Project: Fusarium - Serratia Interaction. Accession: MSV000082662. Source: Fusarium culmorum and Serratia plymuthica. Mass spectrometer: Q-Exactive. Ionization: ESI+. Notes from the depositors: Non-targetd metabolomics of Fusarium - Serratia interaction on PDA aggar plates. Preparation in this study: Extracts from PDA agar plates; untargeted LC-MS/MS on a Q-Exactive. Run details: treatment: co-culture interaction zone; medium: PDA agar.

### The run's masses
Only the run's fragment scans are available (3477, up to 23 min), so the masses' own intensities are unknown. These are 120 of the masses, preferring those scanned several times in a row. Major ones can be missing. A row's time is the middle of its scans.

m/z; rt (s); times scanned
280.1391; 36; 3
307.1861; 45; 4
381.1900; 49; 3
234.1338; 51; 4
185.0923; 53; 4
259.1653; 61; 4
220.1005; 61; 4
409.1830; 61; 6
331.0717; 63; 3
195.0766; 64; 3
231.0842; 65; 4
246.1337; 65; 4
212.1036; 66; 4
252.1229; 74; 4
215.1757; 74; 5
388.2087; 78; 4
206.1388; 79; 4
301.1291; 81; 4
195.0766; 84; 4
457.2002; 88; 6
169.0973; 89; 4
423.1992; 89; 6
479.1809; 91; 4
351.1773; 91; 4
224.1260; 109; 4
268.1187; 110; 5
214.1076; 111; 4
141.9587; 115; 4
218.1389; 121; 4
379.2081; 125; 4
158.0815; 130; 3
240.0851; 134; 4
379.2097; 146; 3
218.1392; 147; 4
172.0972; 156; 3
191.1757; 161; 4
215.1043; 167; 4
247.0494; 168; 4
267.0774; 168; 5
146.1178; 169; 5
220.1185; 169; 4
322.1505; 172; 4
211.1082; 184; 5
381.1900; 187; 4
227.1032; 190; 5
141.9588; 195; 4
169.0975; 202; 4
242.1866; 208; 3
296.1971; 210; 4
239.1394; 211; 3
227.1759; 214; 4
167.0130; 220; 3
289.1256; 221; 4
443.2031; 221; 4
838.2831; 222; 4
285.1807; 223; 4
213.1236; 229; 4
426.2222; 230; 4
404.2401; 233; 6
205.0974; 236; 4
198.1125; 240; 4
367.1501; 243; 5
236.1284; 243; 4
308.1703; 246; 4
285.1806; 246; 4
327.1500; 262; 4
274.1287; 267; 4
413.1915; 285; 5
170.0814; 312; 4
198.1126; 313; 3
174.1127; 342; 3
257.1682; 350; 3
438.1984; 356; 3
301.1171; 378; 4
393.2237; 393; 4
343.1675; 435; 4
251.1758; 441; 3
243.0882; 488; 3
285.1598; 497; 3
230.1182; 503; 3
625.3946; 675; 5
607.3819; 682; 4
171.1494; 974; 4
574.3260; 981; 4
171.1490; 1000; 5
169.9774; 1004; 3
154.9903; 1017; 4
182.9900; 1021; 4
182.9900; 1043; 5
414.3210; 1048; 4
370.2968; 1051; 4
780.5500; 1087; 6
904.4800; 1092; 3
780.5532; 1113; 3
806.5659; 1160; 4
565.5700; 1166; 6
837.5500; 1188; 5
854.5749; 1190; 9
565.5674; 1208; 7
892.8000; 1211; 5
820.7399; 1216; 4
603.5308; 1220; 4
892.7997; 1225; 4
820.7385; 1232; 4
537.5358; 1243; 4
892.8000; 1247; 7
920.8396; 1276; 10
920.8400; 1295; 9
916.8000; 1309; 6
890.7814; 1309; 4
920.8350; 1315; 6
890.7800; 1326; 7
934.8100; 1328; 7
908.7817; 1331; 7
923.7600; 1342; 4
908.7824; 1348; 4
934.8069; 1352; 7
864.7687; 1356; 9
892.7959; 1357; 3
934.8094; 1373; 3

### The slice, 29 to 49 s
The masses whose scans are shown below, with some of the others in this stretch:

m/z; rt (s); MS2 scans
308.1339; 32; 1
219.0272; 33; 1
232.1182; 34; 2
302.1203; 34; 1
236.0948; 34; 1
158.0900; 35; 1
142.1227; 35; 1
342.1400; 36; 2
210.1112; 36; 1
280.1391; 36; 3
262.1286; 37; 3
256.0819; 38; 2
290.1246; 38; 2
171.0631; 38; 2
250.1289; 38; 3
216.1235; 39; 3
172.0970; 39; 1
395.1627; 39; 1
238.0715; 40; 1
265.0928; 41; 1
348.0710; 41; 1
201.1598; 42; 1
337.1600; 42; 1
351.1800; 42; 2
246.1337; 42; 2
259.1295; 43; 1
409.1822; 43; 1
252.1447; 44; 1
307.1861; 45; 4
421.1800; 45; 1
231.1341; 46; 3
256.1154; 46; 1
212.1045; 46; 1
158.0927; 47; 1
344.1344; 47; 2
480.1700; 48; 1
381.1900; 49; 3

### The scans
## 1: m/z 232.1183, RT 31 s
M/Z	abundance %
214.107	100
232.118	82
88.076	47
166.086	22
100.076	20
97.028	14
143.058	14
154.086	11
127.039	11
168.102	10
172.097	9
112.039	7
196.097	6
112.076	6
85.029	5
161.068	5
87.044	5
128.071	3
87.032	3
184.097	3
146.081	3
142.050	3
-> Ion formula C10H18NO5+; adduct and structure open.
Assigned peaks:
- 85.029 C4H5O2+
- 87.044 C4H7O2+
- 88.076 C4H10NO+
- 97.028 C5H5O2+
- 100.076 C5H10NO+
- 112.039 C5H6NO2+
- 112.076 C6H10NO+
- 127.039 C6H7O3+
- 154.086 C8H12NO2+ (loss of C2H6O3)
- 166.086 C9H12NO2+
- 168.102 C9H14NO2+ (loss of CH2O2 + H2O)
- 172.097 C8H14NO3+ (loss of C2H4O2)
- 196.097 C10H14NO3+ (loss of 2 H2O)
- 214.107 C10H16NO4+ (loss of H2O)
- 232.118 C10H18NO5+ (precursor)

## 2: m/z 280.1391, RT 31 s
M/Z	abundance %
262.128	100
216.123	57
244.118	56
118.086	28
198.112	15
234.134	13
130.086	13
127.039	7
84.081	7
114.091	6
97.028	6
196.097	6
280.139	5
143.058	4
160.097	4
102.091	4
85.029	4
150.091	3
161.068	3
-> Level 3: related to the [M+H]+ ion of a known compound, CC(C)CC(NC(C=O)C(O)C(O)C(O)CO)C(=O)O, with -CH2 (-14.0157 Da). (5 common, 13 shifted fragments) Ion C11H22NO7+, neutral C11H21NO7. Reads as one CH2 fewer (demethylated form or lower homolog). The formula is firmer than the structure.
Assigned peaks:
- 85.029 C4H5O2+
- 97.028 C5H5O2+
- 114.091 C6H12NO+
- 118.086 C5H12NO2+
- 127.039 C6H7O3+
- 150.091 C9H12NO+
- 160.097 C7H14NO3+
- 196.097 C10H14NO3+
- 198.112 C10H16NO3+
- 216.123 C10H18NO4+ (loss of CH2O2 + H2O)
- 234.134 C10H20NO5+ (loss of CH2O2)
- 244.118 C11H18NO5+ (loss of 2 H2O)
- 262.128 C11H20NO6+ (loss of H2O)
- 280.139 C11H22NO7+ (precursor)

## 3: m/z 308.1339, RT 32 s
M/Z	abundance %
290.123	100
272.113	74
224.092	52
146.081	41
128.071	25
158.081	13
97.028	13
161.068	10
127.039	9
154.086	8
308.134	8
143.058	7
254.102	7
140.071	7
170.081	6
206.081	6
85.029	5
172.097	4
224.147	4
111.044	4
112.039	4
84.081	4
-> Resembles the [M+H]+ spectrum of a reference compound (O=CC(NC(CCC(=O)O)C(=O)O)C(O)C(O)C(O)CO, m/z 310.1133); the precursor differs by +CH2 -O. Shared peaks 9, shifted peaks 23. Formula C12H21NO8, [M+H]+. The formula is firmer than the structure.
Assigned peaks:
- 85.029 C4H5O2+
- 97.028 C5H5O2+
- 127.039 C6H7O3+
- 128.071 C6H10NO2+
- 140.071 C7H10NO2+
- 146.081 C6H12NO3+
- 154.086 C8H12NO2+
- 170.081 C8H12NO3+
- 172.097 C8H14NO3+
- 206.081 C11H12NO3+
- 224.092 C11H14NO4+
- 254.102 C12H16NO5+ (loss of 3 H2O)
- 272.113 C12H18NO6+ (loss of 2 H2O)
- 290.123 C12H20NO7+ (loss of H2O)
- 308.134 C12H22NO8+ (precursor)

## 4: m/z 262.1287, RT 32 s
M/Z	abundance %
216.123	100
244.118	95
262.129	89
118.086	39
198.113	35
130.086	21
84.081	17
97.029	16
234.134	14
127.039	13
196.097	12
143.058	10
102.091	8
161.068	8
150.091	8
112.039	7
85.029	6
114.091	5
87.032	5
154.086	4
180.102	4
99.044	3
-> Comes out with scan 2, and together they fit one molecule, C11H21NO7, as [M+H]+ there and [M+H-H2O]+ here. The ion is then C11H20NO6+.
Assigned peaks:
- 84.081 C5H10N+
- 85.029 C4H5O2+
- 97.029 C5H5O2+
- 102.091 C5H12NO+
- 112.039 C5H6NO2+
- 114.091 C6H12NO+
- 118.086 C5H12NO2+
- 127.039 C6H7O3+
- 130.086 C6H12NO2+
- 150.091 C9H12NO+
- 196.097 C10H14NO3+
- 198.113 C10H16NO3+ (loss of CH2O2 + H2O)
- 216.123 C10H18NO4+ (loss of CH2O2)
- 234.134 C10H20NO5+ (loss of CO)
- 244.118 C11H18NO5+ (loss of H2O)
- 262.129 C11H20NO6+ (precursor)

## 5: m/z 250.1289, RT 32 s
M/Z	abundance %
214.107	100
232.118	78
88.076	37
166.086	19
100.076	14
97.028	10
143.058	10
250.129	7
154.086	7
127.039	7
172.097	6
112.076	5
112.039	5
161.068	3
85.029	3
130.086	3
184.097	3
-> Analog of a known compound (CC(O)CNC(C=O)C(O)C(O)C(O)CO); mass difference +12.0000, +C. (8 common, 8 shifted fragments) Ion C10H20NO6+, neutral C10H19NO6. The link is tentative.
Assigned peaks:
- 85.029 C4H5O2+
- 88.076 C4H10NO+
- 97.028 C5H5O2+
- 100.076 C5H10NO+
- 112.076 C6H10NO+
- 127.039 C6H7O3+
- 130.086 C6H12NO2+
- 154.086 C8H12NO2+
- 166.086 C9H12NO2+
- 172.097 C8H14NO3+ (loss of C2H6O3)
- 184.097 C9H14NO3+
- 214.107 C10H16NO4+ (loss of 2 H2O)
- 232.118 C10H18NO5+ (loss of H2O)
- 250.129 C10H20NO6+ (precursor)

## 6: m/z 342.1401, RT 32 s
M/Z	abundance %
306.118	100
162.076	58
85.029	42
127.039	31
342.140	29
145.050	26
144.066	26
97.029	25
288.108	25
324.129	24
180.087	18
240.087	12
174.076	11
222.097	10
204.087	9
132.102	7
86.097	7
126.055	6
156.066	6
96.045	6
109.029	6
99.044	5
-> Likely formula C12H23NO10 ([M+H]+, ion C12H24NO10+).
Assigned peaks:
- 85.029 C4H5O2+
- 86.097 C5H12N+
- 96.045 C5H6NO+
- 97.029 C5H5O2+
- 99.044 C5H7O2+
- 109.029 C6H5O2+
- 126.055 C6H8NO2+
- 127.039 C6H7O3+
- 132.102 C6H14NO2+
- 144.066 C6H10NO3+
- 145.050 C6H9O4+
- 156.066 C7H10NO3+
- 162.076 C6H12NO4+
- 174.076 C7H12NO4+
- 180.087 C6H14NO5+
- 204.087 C8H14NO5+
- 222.097 C8H16NO6+
- 240.087 C11H14NO5+
- 288.108 C12H18NO7+ (loss of 3 H2O)
- 306.118 C12H20NO8+ (loss of 2 H2O)
- 324.129 C12H22NO9+ (loss of H2O)
- 342.140 C12H24NO10+ (precursor)

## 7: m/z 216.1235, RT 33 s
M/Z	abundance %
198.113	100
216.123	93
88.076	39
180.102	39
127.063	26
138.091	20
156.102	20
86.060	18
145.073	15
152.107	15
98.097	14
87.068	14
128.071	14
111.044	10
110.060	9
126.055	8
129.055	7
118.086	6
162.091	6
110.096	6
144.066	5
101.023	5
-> Ion formula C10H18NO4+; adduct and structure open.
Assigned peaks:
- 86.060 C4H8NO+
- 88.076 C4H10NO+
- 98.097 C6H12N+
- 101.023 C4H5O3+
- 110.060 C6H8NO+
- 110.096 C7H12N+
- 111.044 C6H7O2+
- 118.086 C5H12NO2+ (loss of C5H6O2)
- 126.055 C6H8NO2+ (loss of C4H10O2)
- 128.071 C6H10NO2+ (loss of C4H8O2)
- 129.055 C6H9O3+ (loss of C4H9NO)
- 138.091 C8H12NO+ (loss of C2H6O3)
- 144.066 C6H10NO3+ (loss of C4H8O)
- 152.107 C9H14NO+ (loss of CH2O2 + H2O)
- 156.102 C8H14NO2+ (loss of C2H4O2)
- 162.091 C10H12NO+ (loss of 3 H2O)
- 180.102 C10H14NO2+ (loss of 2 H2O)
- 198.113 C10H16NO3+ (loss of H2O)
- 216.123 C10H18NO4+ (precursor)

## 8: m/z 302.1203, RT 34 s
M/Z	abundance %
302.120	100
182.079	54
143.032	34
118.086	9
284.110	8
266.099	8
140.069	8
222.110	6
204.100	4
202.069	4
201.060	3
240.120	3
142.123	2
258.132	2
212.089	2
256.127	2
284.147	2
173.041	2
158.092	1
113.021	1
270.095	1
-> Elutes with scan 2, and the two masses fit one molecule, C11H21NO7, as [M+H]+ there and [M+Na]+ here. That would make the ion C11H21NNaO7+.
Assigned peaks:
- 118.086 C5H12NO2+
- 140.069 C5H11NNaO2+
- 142.123 C8H16NO+
- 143.032 C4H8NaO4+
- 182.079 C7H13NNaO3+
- 202.069 C6H13NNaO5+
- 222.110 C10H17NNaO3+ (loss of CH4O4)
- 240.120 C10H19NNaO4+ (loss of CH2O3)
- 258.132 C10H21NNaO5+ (loss of CO2)
- 284.110 C11H19NNaO6+ (loss of H2O)
- 302.120 C11H21NNaO7+ (precursor)
Structure candidates for C11H21NO7 [M+Na]+, most likely first:
- CC(C)C(NC(C=O)C(O)C(O)C(O)CO)C(=O)O (0.13)
- N-(1-deoxy-fructopyranos-1-yl)-valine betaine, CC(C)C(NCC1(O)OCC(O)C(O)C1O)C(=O)O (0.05)
- none of these (0.82)

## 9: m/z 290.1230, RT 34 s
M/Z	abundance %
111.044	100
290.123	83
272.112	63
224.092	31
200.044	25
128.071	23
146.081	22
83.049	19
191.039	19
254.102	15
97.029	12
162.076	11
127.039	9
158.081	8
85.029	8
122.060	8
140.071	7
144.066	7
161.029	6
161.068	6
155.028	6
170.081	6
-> Ion formula C12H20NO7+; adduct and structure open.
Assigned peaks:
- 83.049 C5H7O+
- 85.029 C4H5O2+
- 97.029 C5H5O2+
- 111.044 C6H7O2+
- 122.060 C7H8NO+
- 127.039 C6H7O3+
- 128.071 C6H10NO2+
- 140.071 C7H10NO2+
- 144.066 C6H10NO3+
- 146.081 C6H12NO3+
- 158.081 C7H12NO3+
- 162.076 C6H12NO4+
- 170.081 C8H12NO3+
- 224.092 C11H14NO4+
- 254.102 C12H16NO5+ (loss of 2 H2O)
- 272.112 C12H18NO6+ (loss of H2O)
- 290.123 C12H20NO7+ (precursor)

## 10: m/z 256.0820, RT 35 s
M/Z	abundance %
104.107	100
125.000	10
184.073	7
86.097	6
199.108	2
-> Tentative composition C11H14NO6+. A better scan would help confirm this.

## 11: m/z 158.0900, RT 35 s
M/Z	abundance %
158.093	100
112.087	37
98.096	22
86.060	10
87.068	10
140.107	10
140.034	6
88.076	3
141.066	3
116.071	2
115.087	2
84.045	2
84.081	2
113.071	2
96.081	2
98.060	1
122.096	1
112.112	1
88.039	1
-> Low-mass fragments fit 88.076 C4H10NO+. No formula scored well. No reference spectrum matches.

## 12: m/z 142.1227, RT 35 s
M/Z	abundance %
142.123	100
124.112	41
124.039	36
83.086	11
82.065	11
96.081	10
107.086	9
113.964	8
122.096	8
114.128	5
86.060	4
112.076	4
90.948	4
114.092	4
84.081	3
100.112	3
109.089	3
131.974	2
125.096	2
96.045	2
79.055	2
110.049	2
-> Ion formula C8H16NO+; adduct and structure open.
Assigned peaks:
- 79.055 C6H7+
- 82.065 C5H8N+ (loss of C3H8O)
- 83.086 C6H11+ (loss of C2H5NO)
- 84.081 C5H10N+ (loss of C3H6O)
- 86.060 C4H8NO+ (loss of C4H8)
- 96.081 C6H10N+ (loss of C2H6O)
- 100.112 C6H14N+ (loss of C2H2O)
- 107.086 C8H11+ (loss of H2O + NH3)
- 112.076 C6H10NO+ (loss of C2H6)
- 114.092 C6H12NO+ (loss of C2H4)
- 114.128 C7H16N+ (loss of CO)
- 124.112 C8H14N+ (loss of H2O)
- 125.096 C8H13O+ (loss of NH3)
- 142.123 C8H16NO+ (precursor)

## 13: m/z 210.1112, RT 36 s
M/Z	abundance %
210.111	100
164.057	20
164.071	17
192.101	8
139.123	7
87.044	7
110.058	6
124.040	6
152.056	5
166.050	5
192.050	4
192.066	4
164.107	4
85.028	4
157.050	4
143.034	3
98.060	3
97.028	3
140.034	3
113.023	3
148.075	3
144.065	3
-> Losses from the precursor: H2O to 192.101, CH2O2 to 164.107. Low-mass fragments fit 144.065 C6H10NO3+, 140.034 C6H6NO3+, 124.040 C6H6NO2+, 113.023 C5H5O3+, 87.044 C4H7O2+, 85.028 C4H5O2+. No formula scored well. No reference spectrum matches.

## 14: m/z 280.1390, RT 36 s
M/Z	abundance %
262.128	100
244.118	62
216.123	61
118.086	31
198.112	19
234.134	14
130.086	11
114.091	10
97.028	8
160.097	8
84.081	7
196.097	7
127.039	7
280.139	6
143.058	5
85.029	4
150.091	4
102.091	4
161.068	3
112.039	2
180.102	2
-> Level 3: related to the [M+H]+ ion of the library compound, CC(C)CC(NC(C=O)C(O)C(O)C(O)CO)C(=O)O, with -CH2 (-14.0157 Da). (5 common, 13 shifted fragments) So [M+H]+ of C11H21NO7. Probably one CH2 fewer (demethylated form or lower homolog); the site is not known. The formula is firmer than the structure.
Assigned peaks:
- 85.029 C4H5O2+
- 97.028 C5H5O2+
- 114.091 C6H12NO+
- 118.086 C5H12NO2+
- 127.039 C6H7O3+
- 150.091 C9H12NO+
- 160.097 C7H14NO3+
- 180.102 C10H14NO2+
- 196.097 C10H14NO3+
- 198.112 C10H16NO3+
- 216.123 C10H18NO4+ (loss of CH2O2 + H2O)
- 234.134 C10H20NO5+ (loss of CH2O2)
- 244.118 C11H18NO5+ (loss of 2 H2O)
- 262.128 C11H20NO6+ (loss of H2O)
- 280.139 C11H22NO7+ (precursor)

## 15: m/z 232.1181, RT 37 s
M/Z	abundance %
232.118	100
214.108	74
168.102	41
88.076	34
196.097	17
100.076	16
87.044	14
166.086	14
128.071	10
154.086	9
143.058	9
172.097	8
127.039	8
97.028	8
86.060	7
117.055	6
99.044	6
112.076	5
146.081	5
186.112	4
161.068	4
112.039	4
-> Ion formula C10H18NO5+; adduct and structure open.
Assigned peaks:
- 86.060 C4H8NO+
- 87.044 C4H7O2+
- 88.076 C4H10NO+
- 97.028 C5H5O2+
- 99.044 C5H7O2+
- 100.076 C5H10NO+
- 112.039 C5H6NO2+
- 112.076 C6H10NO+
- 117.055 C5H9O3+
- 127.039 C6H7O3+
- 128.071 C6H10NO2+
- 146.081 C6H12NO3+ (loss of C4H6O2)
- 154.086 C8H12NO2+ (loss of C2H6O3)
- 166.086 C9H12NO2+
- 168.102 C9H14NO2+ (loss of CH2O2 + H2O)
- 172.097 C8H14NO3+ (loss of C2H4O2)
- 186.112 C9H16NO3+ (loss of CH2O2)
- 196.097 C10H14NO3+ (loss of 2 H2O)
- 214.108 C10H16NO4+ (loss of H2O)
- 232.118 C10H18NO5+ (precursor)

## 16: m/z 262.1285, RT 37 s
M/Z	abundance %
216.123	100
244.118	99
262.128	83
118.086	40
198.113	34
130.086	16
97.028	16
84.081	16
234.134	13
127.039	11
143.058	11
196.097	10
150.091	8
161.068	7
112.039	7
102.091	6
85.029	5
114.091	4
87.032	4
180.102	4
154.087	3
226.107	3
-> Comes out with scan 2, and together they fit one molecule, C11H21NO7, as [M+H]+ there and [M+H-H2O]+ here. So this ion is probably C11H20NO6+.
Assigned peaks:
- 84.081 C5H10N+
- 85.029 C4H5O2+
- 97.028 C5H5O2+
- 102.091 C5H12NO+
- 112.039 C5H6NO2+
- 114.091 C6H12NO+
- 118.086 C5H12NO2+
- 127.039 C6H7O3+
- 130.086 C6H12NO2+
- 150.091 C9H12NO+
- 196.097 C10H14NO3+
- 198.113 C10H16NO3+ (loss of CH2O2 + H2O)
- 216.123 C10H18NO4+ (loss of CH2O2)
- 234.134 C10H20NO5+ (loss of CO)
- 244.118 C11H18NO5+ (loss of H2O)
- 262.128 C11H20NO6+ (precursor)

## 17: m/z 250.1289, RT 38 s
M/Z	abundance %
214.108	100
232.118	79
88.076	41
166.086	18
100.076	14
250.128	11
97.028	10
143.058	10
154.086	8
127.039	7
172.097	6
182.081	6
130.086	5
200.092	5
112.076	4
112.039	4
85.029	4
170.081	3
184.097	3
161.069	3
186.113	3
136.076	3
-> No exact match. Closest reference: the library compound, CC(O)CNC(C=O)C(O)C(O)C(O)CO ([M+H]+ 238.1285), shifted by +12.0000 (+C). 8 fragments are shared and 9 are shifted. So [M+H]+ of C10H19NO6. The link is tentative.
Assigned peaks:
- 85.029 C4H5O2+
- 88.076 C4H10NO+
- 97.028 C5H5O2+
- 100.076 C5H10NO+
- 112.076 C6H10NO+
- 127.039 C6H7O3+
- 130.086 C6H12NO2+
- 136.076 C8H10NO+
- 154.086 C8H12NO2+
- 166.086 C9H12NO2+
- 172.097 C8H14NO3+ (loss of C2H6O3)
- 184.097 C9H14NO3+
- 186.113 C9H16NO3+ (loss of CH2O2 + H2O)
- 214.108 C10H16NO4+ (loss of 2 H2O)
- 232.118 C10H18NO5+ (loss of H2O)
- 250.128 C10H20NO6+ (precursor)

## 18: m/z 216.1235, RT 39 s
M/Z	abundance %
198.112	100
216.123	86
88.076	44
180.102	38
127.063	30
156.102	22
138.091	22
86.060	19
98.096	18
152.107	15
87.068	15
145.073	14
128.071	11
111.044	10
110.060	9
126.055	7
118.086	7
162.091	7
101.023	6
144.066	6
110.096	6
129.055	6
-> Ion formula C10H18NO4+; adduct and structure open.
Assigned peaks:
- 86.060 C4H8NO+
- 88.076 C4H10NO+
- 98.096 C6H12N+
- 101.023 C4H5O3+
- 110.060 C6H8NO+
- 110.096 C7H12N+
- 111.044 C6H7O2+
- 118.086 C5H12NO2+ (loss of C5H6O2)
- 126.055 C6H8NO2+ (loss of C4H10O2)
- 128.071 C6H10NO2+ (loss of C4H8O2)
- 129.055 C6H9O3+ (loss of C4H9NO)
- 138.091 C8H12NO+ (loss of C2H6O3)
- 144.066 C6H10NO3+ (loss of C4H8O)
- 152.107 C9H14NO+ (loss of CH2O2 + H2O)
- 156.102 C8H14NO2+ (loss of C2H4O2)
- 162.091 C10H12NO+ (loss of 3 H2O)
- 180.102 C10H14NO2+ (loss of 2 H2O)
- 198.112 C10H16NO3+ (loss of H2O)
- 216.123 C10H18NO4+ (precursor)

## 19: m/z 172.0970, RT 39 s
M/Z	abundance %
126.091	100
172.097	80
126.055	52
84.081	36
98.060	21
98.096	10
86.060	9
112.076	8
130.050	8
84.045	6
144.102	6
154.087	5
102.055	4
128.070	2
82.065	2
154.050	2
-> Ion formula C8H14NO3+; adduct and structure open. Class: Carboxylic acids and derivatives.
Assigned peaks:
- 84.045 C4H6NO+ (loss of C4H8O2)
- 84.081 C5H10N+ (loss of C3H4O3)
- 86.060 C4H8NO+ (loss of C4H6O2)
- 98.060 C5H8NO+ (loss of C3H6O2)
- 98.096 C6H12N+ (loss of C2H2O3)
- 102.055 C4H8NO2+ (loss of C4H6O)
- 112.076 C6H10NO+ (loss of C2H4O2)
- 126.055 C6H8NO2+ (loss of C2H6O)
- 126.091 C7H12NO+ (loss of CH2O2)
- 130.050 C5H8NO3+ (loss of C3H6)
- 144.102 C7H14NO2+ (loss of CO)
- 154.087 C8H12NO2+ (loss of H2O)
- 172.097 C8H14NO3+ (precursor)

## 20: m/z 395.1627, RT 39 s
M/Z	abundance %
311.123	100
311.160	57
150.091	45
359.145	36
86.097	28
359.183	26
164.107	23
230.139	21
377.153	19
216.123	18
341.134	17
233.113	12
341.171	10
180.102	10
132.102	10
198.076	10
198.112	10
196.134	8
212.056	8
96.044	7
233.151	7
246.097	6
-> Losses from the precursor: H2O to 377.153. Low-mass fragments fit 164.107 C10H14NO+, 86.097 C5H12N+. No formula scored well. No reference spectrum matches.

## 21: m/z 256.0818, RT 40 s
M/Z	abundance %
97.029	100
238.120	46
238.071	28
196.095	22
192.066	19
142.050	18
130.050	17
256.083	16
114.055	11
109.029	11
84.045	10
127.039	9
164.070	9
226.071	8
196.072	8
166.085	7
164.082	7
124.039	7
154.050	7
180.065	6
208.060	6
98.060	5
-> Ion formula C11H14NO6+; adduct and structure open.
Assigned peaks:
- 84.045 C4H6NO+
- 97.029 C5H5O2+
- 98.060 C5H8NO+
- 109.029 C6H5O2+
- 114.055 C5H8NO2+
- 124.039 C6H6NO2+
- 127.039 C6H7O3+
- 130.050 C5H8NO3+
- 142.050 C6H8NO3+
- 154.050 C7H8NO3+
- 164.070 C9H10NO2+ (loss of C2H4O4)
- 180.065 C9H10NO3+ (loss of C2H4O3)
- 192.066 C10H10NO3+ (loss of CH2O2 + H2O)
- 208.060 C10H10NO4+ (loss of CH4O2)
- 226.071 C10H12NO5+ (loss of CH2O)
- 238.071 C11H12NO5+ (loss of H2O)
- 256.083 C11H14NO6+ (precursor)

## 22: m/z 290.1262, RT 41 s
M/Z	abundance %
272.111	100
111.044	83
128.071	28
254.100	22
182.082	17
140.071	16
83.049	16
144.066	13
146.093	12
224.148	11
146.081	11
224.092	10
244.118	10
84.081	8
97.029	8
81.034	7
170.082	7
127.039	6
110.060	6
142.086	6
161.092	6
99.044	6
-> Low-mass fragments fit 170.082 C8H12NO3+, 161.092 C6H13N2O3+, 146.081 C6H12NO3+, 144.066 C6H10NO3+, 128.071 C6H10NO2+, 110.060 C6H8NO+, 99.044 C5H7O2+, 97.029 C5H5O2+, 84.081 C5H10N+, 83.049 C5H7O+, 81.034 C5H5O+. No formula scored well. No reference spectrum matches.

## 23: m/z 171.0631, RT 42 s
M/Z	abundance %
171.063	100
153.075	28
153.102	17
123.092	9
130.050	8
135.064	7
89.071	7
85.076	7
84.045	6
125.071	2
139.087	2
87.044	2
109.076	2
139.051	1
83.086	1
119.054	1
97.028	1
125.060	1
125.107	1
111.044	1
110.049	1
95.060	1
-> Ion formula C6H12NaO4+; adduct and structure open. This ion alone may not settle the call.

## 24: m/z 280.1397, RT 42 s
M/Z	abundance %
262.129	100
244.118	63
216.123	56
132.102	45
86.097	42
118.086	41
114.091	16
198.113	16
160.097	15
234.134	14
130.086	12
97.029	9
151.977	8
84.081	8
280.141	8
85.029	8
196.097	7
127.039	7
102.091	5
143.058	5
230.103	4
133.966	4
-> Level 3: related to the [M+H]+ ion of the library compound, CC(C)(C)C(N)C(=O)OCC(=O)C(O)C(O)C(O)CO, with -CH2 (-14.0157 Da). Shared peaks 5, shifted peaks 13. Likely C11H21NO7, observed as [M+H]+. Treat the relationship as a lead only.
Assigned peaks:
- 84.081 C5H10N+
- 85.029 C4H5O2+
- 86.097 C5H12N+
- 97.029 C5H5O2+
- 102.091 C5H12NO+
- 114.091 C6H12NO+
- 118.086 C5H12NO2+
- 130.086 C6H12NO2+
- 132.102 C6H14NO2+
- 196.097 C10H14NO3+
- 198.113 C10H16NO3+
- 216.123 C10H18NO4+ (loss of CH2O2 + H2O)
- 234.134 C10H20NO5+ (loss of CH2O2)
- 244.118 C11H18NO5+ (loss of 2 H2O)
- 262.129 C11H20NO6+ (loss of H2O)
- 280.141 C11H22NO7+ (precursor)

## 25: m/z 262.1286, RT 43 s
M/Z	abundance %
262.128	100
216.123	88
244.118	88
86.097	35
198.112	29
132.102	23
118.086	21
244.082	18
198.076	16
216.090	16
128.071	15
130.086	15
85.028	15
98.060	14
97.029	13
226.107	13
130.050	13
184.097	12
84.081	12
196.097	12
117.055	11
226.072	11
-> This mass peaks at the same time as that of scan 2, and the two masses fit one molecule, C11H21NO7, as [M+H]+ there and [M+H-H2O]+ here. That would make the ion C11H20NO6+.
Assigned peaks:
- 84.081 C5H10N+
- 85.028 C4H5O2+
- 86.097 C5H12N+
- 97.029 C5H5O2+
- 98.060 C5H8NO+
- 117.055 C5H9O3+
- 118.086 C5H12NO2+
- 128.071 C6H10NO2+
- 130.050 C5H8NO3+
- 130.086 C6H12NO2+
- 132.102 C6H14NO2+
- 184.097 C9H14NO3+ (loss of C2H6O3)
- 196.097 C10H14NO3+
- 198.076 C9H12NO4+
- 198.112 C10H16NO3+ (loss of CH2O2 + H2O)
- 216.123 C10H18NO4+ (loss of CH2O2)
- 226.107 C11H16NO4+ (loss of 2 H2O)
- 244.118 C11H18NO5+ (loss of H2O)
- 262.128 C11H20NO6+ (precursor)

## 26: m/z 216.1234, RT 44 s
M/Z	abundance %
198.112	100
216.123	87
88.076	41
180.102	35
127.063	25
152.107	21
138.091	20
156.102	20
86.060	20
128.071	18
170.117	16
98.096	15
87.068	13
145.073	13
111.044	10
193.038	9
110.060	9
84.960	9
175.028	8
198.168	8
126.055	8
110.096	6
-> Ion formula C10H18NO4+; adduct and structure open.
Assigned peaks:
- 86.060 C4H8NO+
- 88.076 C4H10NO+
- 98.096 C6H12N+
- 110.060 C6H8NO+
- 110.096 C7H12N+
- 111.044 C6H7O2+
- 126.055 C6H8NO2+ (loss of C4H10O2)
- 128.071 C6H10NO2+ (loss of C4H8O2)
- 138.091 C8H12NO+ (loss of C2H6O3)
- 152.107 C9H14NO+ (loss of CH2O2 + H2O)
- 156.102 C8H14NO2+ (loss of C2H4O2)
- 170.117 C9H16NO2+ (loss of CH2O2)
- 180.102 C10H14NO2+ (loss of 2 H2O)
- 198.112 C10H16NO3+ (loss of H2O)
- 216.123 C10H18NO4+ (precursor)

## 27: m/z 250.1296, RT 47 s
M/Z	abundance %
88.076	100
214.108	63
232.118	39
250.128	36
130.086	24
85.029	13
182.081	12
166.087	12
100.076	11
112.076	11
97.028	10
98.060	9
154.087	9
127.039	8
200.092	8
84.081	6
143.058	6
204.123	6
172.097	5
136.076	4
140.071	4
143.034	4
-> Likely formula C10H19NO6 ([M+H]+, ion C10H20NO6+). Class: Organooxygen compounds.
Assigned peaks:
- 84.081 C5H10N+
- 85.029 C4H5O2+
- 88.076 C4H10NO+
- 97.028 C5H5O2+
- 98.060 C5H8NO+
- 100.076 C5H10NO+
- 112.076 C6H10NO+
- 127.039 C6H7O3+
- 130.086 C6H12NO2+
- 136.076 C8H10NO+
- 154.087 C8H12NO2+
- 166.087 C9H12NO2+
- 172.097 C8H14NO3+ (loss of C2H6O3)
- 182.081 C9H12NO3+
- 200.092 C9H14NO4+
- 204.123 C9H18NO4+ (loss of CH2O2)
- 214.108 C10H16NO4+ (loss of 2 H2O)
- 232.118 C10H18NO5+ (loss of H2O)
- 250.128 C10H20NO6+ (precursor)
Structure candidates for C10H19NO6 [M+H]+, most likely first:
- CC(=O)C(C)NC(C=O)C(O)C(O)C(O)CO (in silico) (0.15)
- none of these (0.85)

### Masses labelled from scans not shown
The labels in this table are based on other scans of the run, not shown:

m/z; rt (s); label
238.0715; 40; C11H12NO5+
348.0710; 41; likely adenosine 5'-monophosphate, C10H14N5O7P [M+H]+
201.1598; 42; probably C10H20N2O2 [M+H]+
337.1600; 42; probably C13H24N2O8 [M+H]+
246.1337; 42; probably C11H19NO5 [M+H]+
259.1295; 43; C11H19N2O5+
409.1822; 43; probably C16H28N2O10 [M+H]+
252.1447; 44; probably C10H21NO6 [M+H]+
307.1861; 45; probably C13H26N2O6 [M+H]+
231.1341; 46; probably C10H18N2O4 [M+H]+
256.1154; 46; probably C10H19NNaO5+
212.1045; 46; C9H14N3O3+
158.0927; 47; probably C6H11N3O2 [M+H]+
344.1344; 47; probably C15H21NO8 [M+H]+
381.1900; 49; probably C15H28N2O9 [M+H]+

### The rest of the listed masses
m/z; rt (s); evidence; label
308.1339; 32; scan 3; probably C12H21NO8 [M+H]+
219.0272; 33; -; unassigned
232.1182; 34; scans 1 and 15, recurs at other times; C10H18NO5+ (perhaps background, or a peak's tail)
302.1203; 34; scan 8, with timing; probably [M+Na]+ of the molecule that gives 280.1391 (C11H21NO7)
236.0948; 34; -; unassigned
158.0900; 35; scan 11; unassigned
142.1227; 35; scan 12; C8H16NO+
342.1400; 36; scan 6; probably C12H23NO10 [M+H]+
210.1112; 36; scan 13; unassigned
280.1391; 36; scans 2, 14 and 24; probably C11H21NO7 [M+H]+
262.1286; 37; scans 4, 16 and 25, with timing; probably [M+H-H2O]+ of the molecule that gives 280.1391 (C11H21NO7)
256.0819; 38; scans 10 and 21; tentatively C11H14NO6+
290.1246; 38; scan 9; C12H20NO7+
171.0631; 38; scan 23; probably C6H12NaO4+
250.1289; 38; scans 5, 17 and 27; probably C10H19NO6 [M+H]+
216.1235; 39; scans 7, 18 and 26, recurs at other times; C10H18NO4+ (perhaps background, or a peak's tail)
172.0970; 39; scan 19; C8H14NO3+
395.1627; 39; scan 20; unassigned
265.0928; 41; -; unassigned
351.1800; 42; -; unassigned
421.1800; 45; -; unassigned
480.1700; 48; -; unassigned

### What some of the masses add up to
- At 36 s, 3 masses probably come from one molecule, C11H21NO7: 280.1391 [M+H]+, 302.1203 [M+Na]+ and 262.1286 [M+H-H2O]+.